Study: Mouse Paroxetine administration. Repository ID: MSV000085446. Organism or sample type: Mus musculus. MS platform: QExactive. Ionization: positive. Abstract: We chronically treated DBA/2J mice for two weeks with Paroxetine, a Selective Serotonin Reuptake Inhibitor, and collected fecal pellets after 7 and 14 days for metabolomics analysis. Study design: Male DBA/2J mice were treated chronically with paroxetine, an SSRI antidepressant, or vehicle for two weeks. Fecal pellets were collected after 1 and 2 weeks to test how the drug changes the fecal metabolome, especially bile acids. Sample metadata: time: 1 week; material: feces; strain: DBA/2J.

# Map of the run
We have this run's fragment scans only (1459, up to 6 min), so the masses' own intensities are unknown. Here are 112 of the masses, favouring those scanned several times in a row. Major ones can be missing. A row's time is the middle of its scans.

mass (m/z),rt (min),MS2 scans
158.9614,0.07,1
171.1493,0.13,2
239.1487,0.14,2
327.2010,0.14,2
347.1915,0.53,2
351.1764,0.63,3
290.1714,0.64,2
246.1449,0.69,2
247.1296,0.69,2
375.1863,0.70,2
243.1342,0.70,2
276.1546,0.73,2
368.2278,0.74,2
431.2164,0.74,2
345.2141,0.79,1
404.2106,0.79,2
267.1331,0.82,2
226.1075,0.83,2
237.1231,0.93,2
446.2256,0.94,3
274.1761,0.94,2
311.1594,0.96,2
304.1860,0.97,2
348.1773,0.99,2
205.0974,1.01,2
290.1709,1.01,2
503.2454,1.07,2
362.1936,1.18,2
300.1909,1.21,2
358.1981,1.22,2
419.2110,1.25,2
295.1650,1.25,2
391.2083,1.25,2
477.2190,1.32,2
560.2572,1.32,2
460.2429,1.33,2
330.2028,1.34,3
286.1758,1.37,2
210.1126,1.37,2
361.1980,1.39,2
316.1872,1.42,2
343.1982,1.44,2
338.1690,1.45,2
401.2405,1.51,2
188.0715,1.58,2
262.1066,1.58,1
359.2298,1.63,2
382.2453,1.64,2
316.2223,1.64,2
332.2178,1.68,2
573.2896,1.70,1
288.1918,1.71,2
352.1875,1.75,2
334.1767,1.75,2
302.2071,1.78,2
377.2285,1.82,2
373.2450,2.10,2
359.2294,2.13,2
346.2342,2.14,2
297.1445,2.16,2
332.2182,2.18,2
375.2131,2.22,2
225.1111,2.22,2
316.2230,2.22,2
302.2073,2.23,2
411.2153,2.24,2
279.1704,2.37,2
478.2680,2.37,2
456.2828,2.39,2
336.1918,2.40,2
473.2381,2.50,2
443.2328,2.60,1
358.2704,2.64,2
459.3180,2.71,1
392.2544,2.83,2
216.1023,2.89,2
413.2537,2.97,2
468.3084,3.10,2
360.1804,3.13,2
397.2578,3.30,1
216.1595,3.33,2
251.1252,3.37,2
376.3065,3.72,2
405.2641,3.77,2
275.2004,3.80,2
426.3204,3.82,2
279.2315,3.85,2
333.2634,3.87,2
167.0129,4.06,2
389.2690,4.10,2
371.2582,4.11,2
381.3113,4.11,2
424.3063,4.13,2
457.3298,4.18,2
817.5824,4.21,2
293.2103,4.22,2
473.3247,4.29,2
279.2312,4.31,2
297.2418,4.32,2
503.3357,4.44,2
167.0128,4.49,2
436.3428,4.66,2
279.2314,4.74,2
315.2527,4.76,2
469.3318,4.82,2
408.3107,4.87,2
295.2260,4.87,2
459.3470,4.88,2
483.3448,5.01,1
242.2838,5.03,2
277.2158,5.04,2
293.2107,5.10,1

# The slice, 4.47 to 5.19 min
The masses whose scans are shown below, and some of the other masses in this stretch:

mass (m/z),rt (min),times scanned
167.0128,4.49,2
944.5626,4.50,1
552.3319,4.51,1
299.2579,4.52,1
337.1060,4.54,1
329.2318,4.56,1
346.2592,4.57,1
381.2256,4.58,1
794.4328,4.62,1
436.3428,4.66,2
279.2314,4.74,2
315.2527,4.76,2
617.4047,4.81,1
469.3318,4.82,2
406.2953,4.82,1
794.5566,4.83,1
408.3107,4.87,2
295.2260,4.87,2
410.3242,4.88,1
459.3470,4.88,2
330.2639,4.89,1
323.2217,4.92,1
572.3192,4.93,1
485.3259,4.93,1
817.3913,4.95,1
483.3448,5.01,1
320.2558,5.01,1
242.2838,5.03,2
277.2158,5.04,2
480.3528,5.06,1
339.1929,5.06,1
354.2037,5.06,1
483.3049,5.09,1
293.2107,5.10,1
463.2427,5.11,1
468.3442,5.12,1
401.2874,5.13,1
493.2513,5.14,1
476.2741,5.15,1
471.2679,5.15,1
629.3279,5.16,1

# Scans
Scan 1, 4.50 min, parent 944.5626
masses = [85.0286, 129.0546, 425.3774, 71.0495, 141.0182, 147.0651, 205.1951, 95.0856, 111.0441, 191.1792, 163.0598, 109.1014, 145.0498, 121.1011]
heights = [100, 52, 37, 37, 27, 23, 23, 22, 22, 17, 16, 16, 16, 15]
Level 3: C48H78O17 | [M+NH4]+ | OC(=O)C1OC(OC2CCC3(C)C(CCC4(C)C3CC=C3C5CC(C)(C)CC(O)C5(C)CCC34C)C2(C)C)C(OC2OC(CO)C(O)C(O)C2OC2OC(C)C(O)C(O)C2O)C(O)C1O or isomer.
Peaks: 71.0495 = C4H7O+ | 85.0286 = C4H5O2+ | 95.0856 = C7H11+ | 109.1014 = C8H13+ | 111.0441 = C6H7O2+ | 121.1011 = C9H13+ | 129.0546 = C6H9O3+ | 141.0182 = C6H5O4+ | 145.0498 = C6H9O4+ | 147.0651 = C6H11O4+ | 163.0598 = C6H11O5+ | 191.1792 = C14H23+ | 205.1951 = C15H25+ | 425.3774 = C30H49O+

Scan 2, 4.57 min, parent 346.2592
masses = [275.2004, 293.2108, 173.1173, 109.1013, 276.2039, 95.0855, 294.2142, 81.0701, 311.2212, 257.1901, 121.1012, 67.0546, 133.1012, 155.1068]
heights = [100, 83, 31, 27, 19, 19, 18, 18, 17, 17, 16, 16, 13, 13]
Tentatively the lipid FA 18:2;O3 (C18H32O5, [M+NH4]+).
Peaks: 67.0546 = C5H7+ | 81.0701 = C6H9+ | 95.0855 = C7H11+ | 109.1013 = C8H13+ | 121.1012 = C9H13+ | 133.1012 = C10H13+ | 155.1068 = C9H15O2+ | 173.1173 = C9H17O3+ | 257.1901 = C18H25O+ | 275.2004 = C18H27O2+ | 293.2108 = C18H29O3+ | 311.2212 = C18H31O4+

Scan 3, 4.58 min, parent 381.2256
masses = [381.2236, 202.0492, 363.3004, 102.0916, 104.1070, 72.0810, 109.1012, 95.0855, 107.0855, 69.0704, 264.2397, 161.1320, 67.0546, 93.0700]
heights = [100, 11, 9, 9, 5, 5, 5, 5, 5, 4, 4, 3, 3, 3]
By mass alone: 161.1320 C12H17+, 109.1012 C8H13+, 107.0855 C8H11+, 104.1070 C5H14NO+, 102.0916 C5H12NO+, 95.0855 C7H11+, 93.0700 C7H9+, 72.0810 C4H10N+, 69.0704 C5H9+, 67.0546 C5H7+. Commonly read as 104.1070 (choline), though other structures fit.

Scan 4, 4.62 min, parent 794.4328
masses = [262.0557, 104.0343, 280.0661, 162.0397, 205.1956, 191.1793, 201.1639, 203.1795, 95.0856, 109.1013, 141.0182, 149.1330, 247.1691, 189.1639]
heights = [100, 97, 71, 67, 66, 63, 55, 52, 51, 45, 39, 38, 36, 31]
Ion C41H64NO14+, likely [M+H]+ of C41H63NO14; structure open.
Peaks: 95.0856 = C7H11+ | 104.0343 = C3H6NO3+ | 109.1013 = C8H13+ | 141.0182 = C6H5O4+ | 149.1330 = C11H17+ | 162.0397 = C5H8NO5+ | 189.1639 = C14H21+ | 191.1793 = C14H23+ | 201.1639 = C15H21+ | 203.1795 = C15H23+ | 205.1956 = C15H25+ | 247.1691 = C16H23O2+ | 262.0557 = C9H12NO8+ | 280.0661 = C9H14NO9+

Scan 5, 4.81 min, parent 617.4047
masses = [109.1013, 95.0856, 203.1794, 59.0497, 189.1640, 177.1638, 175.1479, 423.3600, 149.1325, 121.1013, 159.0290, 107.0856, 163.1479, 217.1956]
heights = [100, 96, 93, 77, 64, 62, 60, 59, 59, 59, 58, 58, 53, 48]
By mass alone: 163.1479 C12H19+, 149.1325 C11H17+, 121.1013 C9H13+, 109.1013 C8H13+, 107.0856 C8H11+, 95.0856 C7H11+, 59.0497 C3H7O+.

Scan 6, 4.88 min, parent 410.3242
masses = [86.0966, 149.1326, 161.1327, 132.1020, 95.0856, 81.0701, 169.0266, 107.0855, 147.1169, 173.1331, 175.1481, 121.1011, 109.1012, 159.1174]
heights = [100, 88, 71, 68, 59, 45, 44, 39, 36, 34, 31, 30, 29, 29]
Best ion formula, uncertain: C24H44NO4+.
Peaks: 81.0701 = C6H9+ | 86.0966 = C5H12N+ | 95.0856 = C7H11+ | 107.0855 = C8H11+ | 109.1012 = C8H13+ | 121.1011 = C9H13+ | 132.1020 = C6H14NO2+ | 147.1169 = C11H15+ | 149.1326 = C11H17+ | 159.1174 = C12H15+ | 161.1327 = C12H17+ | 173.1331 = C13H17+ | 175.1481 = C13H19+

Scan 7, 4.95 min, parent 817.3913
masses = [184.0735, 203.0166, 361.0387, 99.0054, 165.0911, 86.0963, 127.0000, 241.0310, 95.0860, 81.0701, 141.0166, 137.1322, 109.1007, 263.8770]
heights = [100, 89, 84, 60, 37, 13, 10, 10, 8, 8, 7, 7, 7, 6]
By mass alone: 137.1322 C10H17+, 109.1007 C8H13+, 95.0860 C7H11+, 86.0963 C5H12N+, 81.0701 C6H9+.

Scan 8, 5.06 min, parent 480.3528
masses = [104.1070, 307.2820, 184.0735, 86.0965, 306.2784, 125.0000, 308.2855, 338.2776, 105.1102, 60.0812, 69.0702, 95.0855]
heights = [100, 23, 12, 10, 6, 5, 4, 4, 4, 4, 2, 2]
By mass alone: 104.1070 C5H14NO+, 86.0965 C5H12N+. Commonly read as 104.1070 (choline), though other structures fit.

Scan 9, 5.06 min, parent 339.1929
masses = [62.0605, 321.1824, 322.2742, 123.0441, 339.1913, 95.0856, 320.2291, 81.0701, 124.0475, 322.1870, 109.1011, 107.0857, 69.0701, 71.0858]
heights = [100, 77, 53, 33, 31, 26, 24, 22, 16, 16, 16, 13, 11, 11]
Ion C20H28NaO3+, likely [M+Na]+ of C20H28O3; structure open.
Peaks: 69.0701 = C5H9+ | 71.0858 = C5H11+ | 81.0701 = C6H9+ | 95.0856 = C7H11+ | 107.0857 = C8H11+ | 109.1011 = C8H13+ | 123.0441 = C7H7O2+ | 321.1824 = C20H26NaO2+ | 339.1913 = C20H28NaO3+ (precursor)

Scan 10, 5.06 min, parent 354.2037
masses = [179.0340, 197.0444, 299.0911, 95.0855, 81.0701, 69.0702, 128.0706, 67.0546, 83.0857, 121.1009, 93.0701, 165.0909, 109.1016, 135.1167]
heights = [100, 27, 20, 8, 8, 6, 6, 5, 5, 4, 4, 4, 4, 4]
Ion C20H29NNaO3+, likely [M+Na]+ of C20H29NO3; structure open. Another ion of the same compound would help confirm this.
Peaks: 67.0546 = C5H7+ | 69.0702 = C5H9+ | 81.0701 = C6H9+ | 83.0857 = C6H11+ | 93.0701 = C7H9+ | 95.0855 = C7H11+ | 121.1009 = C9H13+ | 128.0706 = C6H10NO2+ | 197.0444 = C10H8NNaO2+•

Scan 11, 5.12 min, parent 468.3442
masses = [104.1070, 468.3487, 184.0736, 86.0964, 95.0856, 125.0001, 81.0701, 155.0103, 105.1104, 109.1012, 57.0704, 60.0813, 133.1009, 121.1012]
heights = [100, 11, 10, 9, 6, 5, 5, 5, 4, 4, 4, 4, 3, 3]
Likely the lipid LPC O-15:0 (C23H50NO6P, [M+H]+).
Peaks: 81.0701 = C6H9+ | 86.0964 = C5H12N+ | 95.0856 = C7H11+ | 104.1070 = C5H14NO+ | 125.0001 = C2H6O4P+ | 155.0103 = C3H8O5P+ | 184.0736 = C5H15NO4P+ | 468.3487 = C23H51NO6P+ (precursor)

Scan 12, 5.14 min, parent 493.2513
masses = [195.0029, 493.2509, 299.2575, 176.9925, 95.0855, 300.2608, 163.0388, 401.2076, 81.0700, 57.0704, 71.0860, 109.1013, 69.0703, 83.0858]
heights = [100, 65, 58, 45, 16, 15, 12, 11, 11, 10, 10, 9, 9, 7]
Likely the lipid LPG 15:0 (C21H43O9P, [M+Na]+).
Peaks: 57.0704 = C4H9+ | 69.0703 = C5H9+ | 71.0860 = C5H11+ | 81.0700 = C6H9+ | 83.0858 = C6H11+ | 95.0855 = C7H11+ | 109.1013 = C8H13+ | 163.0388 = C9H7O3+ | 176.9925 = C3H7NaO5P+ | 195.0029 = C3H9NaO6P+ | 299.2575 = C18H35O3+ | 493.2509 = C21H43NaO9P+ (precursor)

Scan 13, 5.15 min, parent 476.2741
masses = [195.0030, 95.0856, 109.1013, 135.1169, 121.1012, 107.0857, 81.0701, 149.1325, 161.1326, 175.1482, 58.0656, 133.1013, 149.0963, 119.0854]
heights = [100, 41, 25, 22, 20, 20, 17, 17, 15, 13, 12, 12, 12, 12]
Likely the lipid LPE 16:0 (C21H44NO7P, [M+Na]+).
Peaks: 58.0656 = C3H8N+ | 81.0701 = C6H9+ | 95.0856 = C7H11+ | 107.0857 = C8H11+ | 109.1013 = C8H13+ | 119.0854 = C9H11+ | 121.1012 = C9H13+ | 133.1013 = C10H13+ | 135.1169 = C10H15+ | 149.0963 = C10H13O+ | 149.1325 = C11H17+ | 161.1326 = C12H17+ | 175.1482 = C13H19+ | 195.0030 = C3H9NaO6P+

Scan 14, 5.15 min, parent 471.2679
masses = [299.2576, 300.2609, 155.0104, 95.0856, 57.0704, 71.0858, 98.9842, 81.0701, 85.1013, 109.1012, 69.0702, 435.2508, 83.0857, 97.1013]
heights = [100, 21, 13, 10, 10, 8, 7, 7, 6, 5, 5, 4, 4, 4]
Elutes with scan 12, and together they fit one molecule, C21H43O9P, as [M+Na]+ there and [M+H]+ here. Lipid LPG 15:0 (C21H43O9P, [M+H]+); chains and positions are not fixed.
Peaks: 57.0704 = C4H9+ | 69.0702 = C5H9+ | 71.0858 = C5H11+ | 81.0701 = C6H9+ | 83.0857 = C6H11+ | 85.1013 = C6H13+ | 95.0856 = C7H11+ | 98.9842 = H4O4P+ | 109.1012 = C8H13+ | 155.0104 = C3H8O5P+ | 299.2576 = C18H35O3+ | 435.2508 = C21H40O7P+

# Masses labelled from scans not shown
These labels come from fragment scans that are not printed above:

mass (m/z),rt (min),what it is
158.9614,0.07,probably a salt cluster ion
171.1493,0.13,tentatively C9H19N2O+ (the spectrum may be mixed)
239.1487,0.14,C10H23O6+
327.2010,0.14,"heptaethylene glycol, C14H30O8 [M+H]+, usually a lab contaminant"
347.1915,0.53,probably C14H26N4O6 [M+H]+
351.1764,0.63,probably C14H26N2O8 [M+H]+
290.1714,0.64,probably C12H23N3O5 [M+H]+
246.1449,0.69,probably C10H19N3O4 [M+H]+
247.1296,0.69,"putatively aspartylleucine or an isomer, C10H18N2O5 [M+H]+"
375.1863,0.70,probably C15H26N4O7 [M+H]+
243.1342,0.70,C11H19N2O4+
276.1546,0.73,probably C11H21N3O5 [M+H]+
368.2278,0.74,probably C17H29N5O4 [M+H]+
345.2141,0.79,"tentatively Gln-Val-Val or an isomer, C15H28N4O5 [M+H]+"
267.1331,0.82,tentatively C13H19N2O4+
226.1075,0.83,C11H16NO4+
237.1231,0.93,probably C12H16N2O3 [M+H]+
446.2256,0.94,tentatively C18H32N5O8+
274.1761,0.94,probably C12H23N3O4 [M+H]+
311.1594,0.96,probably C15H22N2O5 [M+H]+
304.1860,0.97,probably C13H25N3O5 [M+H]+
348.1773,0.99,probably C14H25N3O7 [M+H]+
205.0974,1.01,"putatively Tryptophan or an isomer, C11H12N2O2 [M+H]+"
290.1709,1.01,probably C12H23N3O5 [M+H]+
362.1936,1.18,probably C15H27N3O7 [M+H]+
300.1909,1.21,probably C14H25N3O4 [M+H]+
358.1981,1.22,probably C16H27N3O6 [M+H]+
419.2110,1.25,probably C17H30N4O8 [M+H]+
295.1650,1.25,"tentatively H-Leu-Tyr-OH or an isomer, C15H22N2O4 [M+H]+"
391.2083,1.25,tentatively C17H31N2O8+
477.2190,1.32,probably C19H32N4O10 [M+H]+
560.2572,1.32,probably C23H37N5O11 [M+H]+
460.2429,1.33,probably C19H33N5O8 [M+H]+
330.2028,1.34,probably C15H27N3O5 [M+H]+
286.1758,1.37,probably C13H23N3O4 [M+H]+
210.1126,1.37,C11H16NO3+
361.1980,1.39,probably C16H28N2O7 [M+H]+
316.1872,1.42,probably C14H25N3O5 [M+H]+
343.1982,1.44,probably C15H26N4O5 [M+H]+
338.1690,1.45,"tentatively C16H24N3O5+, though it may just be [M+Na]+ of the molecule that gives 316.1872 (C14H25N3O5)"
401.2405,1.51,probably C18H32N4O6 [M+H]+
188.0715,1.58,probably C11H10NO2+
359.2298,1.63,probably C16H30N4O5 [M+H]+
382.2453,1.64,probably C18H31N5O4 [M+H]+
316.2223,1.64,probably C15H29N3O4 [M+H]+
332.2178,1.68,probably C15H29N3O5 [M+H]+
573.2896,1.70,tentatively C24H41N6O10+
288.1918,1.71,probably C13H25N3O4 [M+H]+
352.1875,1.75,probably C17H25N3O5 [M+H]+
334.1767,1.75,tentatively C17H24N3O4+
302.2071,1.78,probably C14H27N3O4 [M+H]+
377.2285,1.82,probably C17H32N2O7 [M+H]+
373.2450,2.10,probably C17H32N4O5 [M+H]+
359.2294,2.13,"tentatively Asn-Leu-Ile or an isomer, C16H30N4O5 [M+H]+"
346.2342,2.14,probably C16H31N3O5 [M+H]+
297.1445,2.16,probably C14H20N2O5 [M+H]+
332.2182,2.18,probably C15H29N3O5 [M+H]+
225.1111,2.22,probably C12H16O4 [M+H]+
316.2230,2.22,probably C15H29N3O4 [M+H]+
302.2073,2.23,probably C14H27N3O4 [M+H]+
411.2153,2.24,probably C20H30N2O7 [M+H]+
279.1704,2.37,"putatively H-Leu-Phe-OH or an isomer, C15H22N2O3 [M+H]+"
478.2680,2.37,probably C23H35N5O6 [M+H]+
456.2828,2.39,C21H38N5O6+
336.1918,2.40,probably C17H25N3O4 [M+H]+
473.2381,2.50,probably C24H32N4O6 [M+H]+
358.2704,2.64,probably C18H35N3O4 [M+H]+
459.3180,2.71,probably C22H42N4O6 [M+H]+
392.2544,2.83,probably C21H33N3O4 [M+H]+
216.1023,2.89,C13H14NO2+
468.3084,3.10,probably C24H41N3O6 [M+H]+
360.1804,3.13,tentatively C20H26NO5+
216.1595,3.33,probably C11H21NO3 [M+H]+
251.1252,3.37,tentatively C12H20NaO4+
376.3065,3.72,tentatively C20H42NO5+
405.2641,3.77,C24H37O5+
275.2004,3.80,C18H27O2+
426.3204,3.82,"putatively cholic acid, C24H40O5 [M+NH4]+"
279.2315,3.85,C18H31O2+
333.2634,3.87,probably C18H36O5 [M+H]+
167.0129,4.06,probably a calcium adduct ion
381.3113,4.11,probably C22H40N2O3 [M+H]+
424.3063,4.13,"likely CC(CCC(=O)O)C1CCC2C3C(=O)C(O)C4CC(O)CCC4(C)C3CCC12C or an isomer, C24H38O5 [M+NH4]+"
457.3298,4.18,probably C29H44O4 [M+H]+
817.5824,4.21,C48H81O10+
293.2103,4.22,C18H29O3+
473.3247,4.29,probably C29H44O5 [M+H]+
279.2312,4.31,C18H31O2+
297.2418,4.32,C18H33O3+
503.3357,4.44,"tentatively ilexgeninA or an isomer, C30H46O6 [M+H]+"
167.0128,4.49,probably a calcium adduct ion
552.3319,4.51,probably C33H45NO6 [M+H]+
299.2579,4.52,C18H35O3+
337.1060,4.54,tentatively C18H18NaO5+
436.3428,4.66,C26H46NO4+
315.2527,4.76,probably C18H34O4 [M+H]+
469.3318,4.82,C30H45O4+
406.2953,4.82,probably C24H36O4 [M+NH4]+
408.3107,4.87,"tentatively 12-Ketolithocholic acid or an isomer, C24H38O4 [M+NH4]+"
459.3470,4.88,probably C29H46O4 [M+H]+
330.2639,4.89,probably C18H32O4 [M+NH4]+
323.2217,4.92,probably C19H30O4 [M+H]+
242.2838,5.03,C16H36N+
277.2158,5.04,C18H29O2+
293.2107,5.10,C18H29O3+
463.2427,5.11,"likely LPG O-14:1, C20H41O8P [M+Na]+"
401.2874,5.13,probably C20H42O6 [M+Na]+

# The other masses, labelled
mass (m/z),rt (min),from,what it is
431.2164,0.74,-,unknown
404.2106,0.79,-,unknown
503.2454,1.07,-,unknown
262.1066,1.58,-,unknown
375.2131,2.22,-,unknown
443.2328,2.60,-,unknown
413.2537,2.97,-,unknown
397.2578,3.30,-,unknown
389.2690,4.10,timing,probably [M+H-H2O]+ of the molecule that gives 424.3063 (C24H38O5)
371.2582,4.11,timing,probably [M+H-2H2O]+ of the molecule that gives 424.3063 (C24H38O5)
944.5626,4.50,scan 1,"tentatively CC1OC(OC2C(OC3C(OC4CCC5(C)C(CCC6(C)C5CC=C5C7CC(C)(C)CC(O)C7(C)CCC56C)C4(C)C)OC(C(=O)O)C(O)C3O)OC(CO)C(O)C2O)C(O)C(O)C1O or an isomer, C48H78O17 [M+NH4]+"
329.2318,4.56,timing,probably [M+H]+ of the molecule that gives 346.2592 (tentatively FA 18:2;O3)
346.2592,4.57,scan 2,"tentatively FA 18:2;O3, C18H32O5 [M+NH4]+"
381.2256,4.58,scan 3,unknown
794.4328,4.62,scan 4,probably C41H63NO14 [M+H]+
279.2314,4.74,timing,probably [M+H-2H2O]+ of the molecule that gives 315.2527 (C18H34O4)
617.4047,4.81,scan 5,unknown
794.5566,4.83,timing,probably [2M+NH4]+ of the molecule that gives 406.2953 (C24H36O4)
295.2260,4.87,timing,probably [M+H-H2O]+ of the molecule that gives 330.2639 (C18H32O4)
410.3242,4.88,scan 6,tentatively C24H44NO4+
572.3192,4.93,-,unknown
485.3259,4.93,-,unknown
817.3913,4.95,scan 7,unknown
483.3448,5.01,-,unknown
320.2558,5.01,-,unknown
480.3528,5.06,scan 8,unknown
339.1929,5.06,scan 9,probably C20H28O3 [M+Na]+
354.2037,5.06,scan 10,probably C20H29NO3 [M+Na]+
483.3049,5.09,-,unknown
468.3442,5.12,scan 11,"likely LPC O-15:0, C23H50NO6P [M+H]+"
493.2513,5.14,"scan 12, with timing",probably [M+Na]+ of the molecule that gives 471.2679 (LPG 15:0)
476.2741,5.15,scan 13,"likely LPE 16:0, C21H44NO7P [M+Na]+"
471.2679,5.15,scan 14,"LPG 15:0, C21H43O9P [M+H]+"
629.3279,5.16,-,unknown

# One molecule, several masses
- At 4.13 min, 3 masses probably come from one molecule, likely CC(CCC(=O)O)C1CCC2C3C(=O)C(O)C4CC(O)CCC4(C)C3CCC12C or an isomer (C24H38O5): 424.3063 [M+NH4]+, 389.2690 [M+H-H2O]+ and 371.2582 [M+H-2H2O]+.
- At 4.57 min, 2 masses probably come from one molecule, tentatively FA 18:2;O3 (C18H32O5): 346.2592 [M+NH4]+ and 329.2318 [M+H]+.
- At 4.76 min, 2 masses probably come from one molecule, C18H34O4: 315.2527 [M+H]+ and 279.2314 [M+H-2H2O]+.
- At 4.82 min, 2 masses probably come from one molecule, C24H36O4: 406.2953 [M+NH4]+ and 794.5566 [2M+NH4]+.
- At 4.89 min, 2 masses probably come from one molecule, C18H32O4: 330.2639 [M+NH4]+ and 295.2260 [M+H-H2O]+.
- At 5.15 min, 2 masses probably come from one molecule, LPG 15:0 (C21H43O9P): 471.2679 [M+H]+ and 493.2513 [M+Na]+.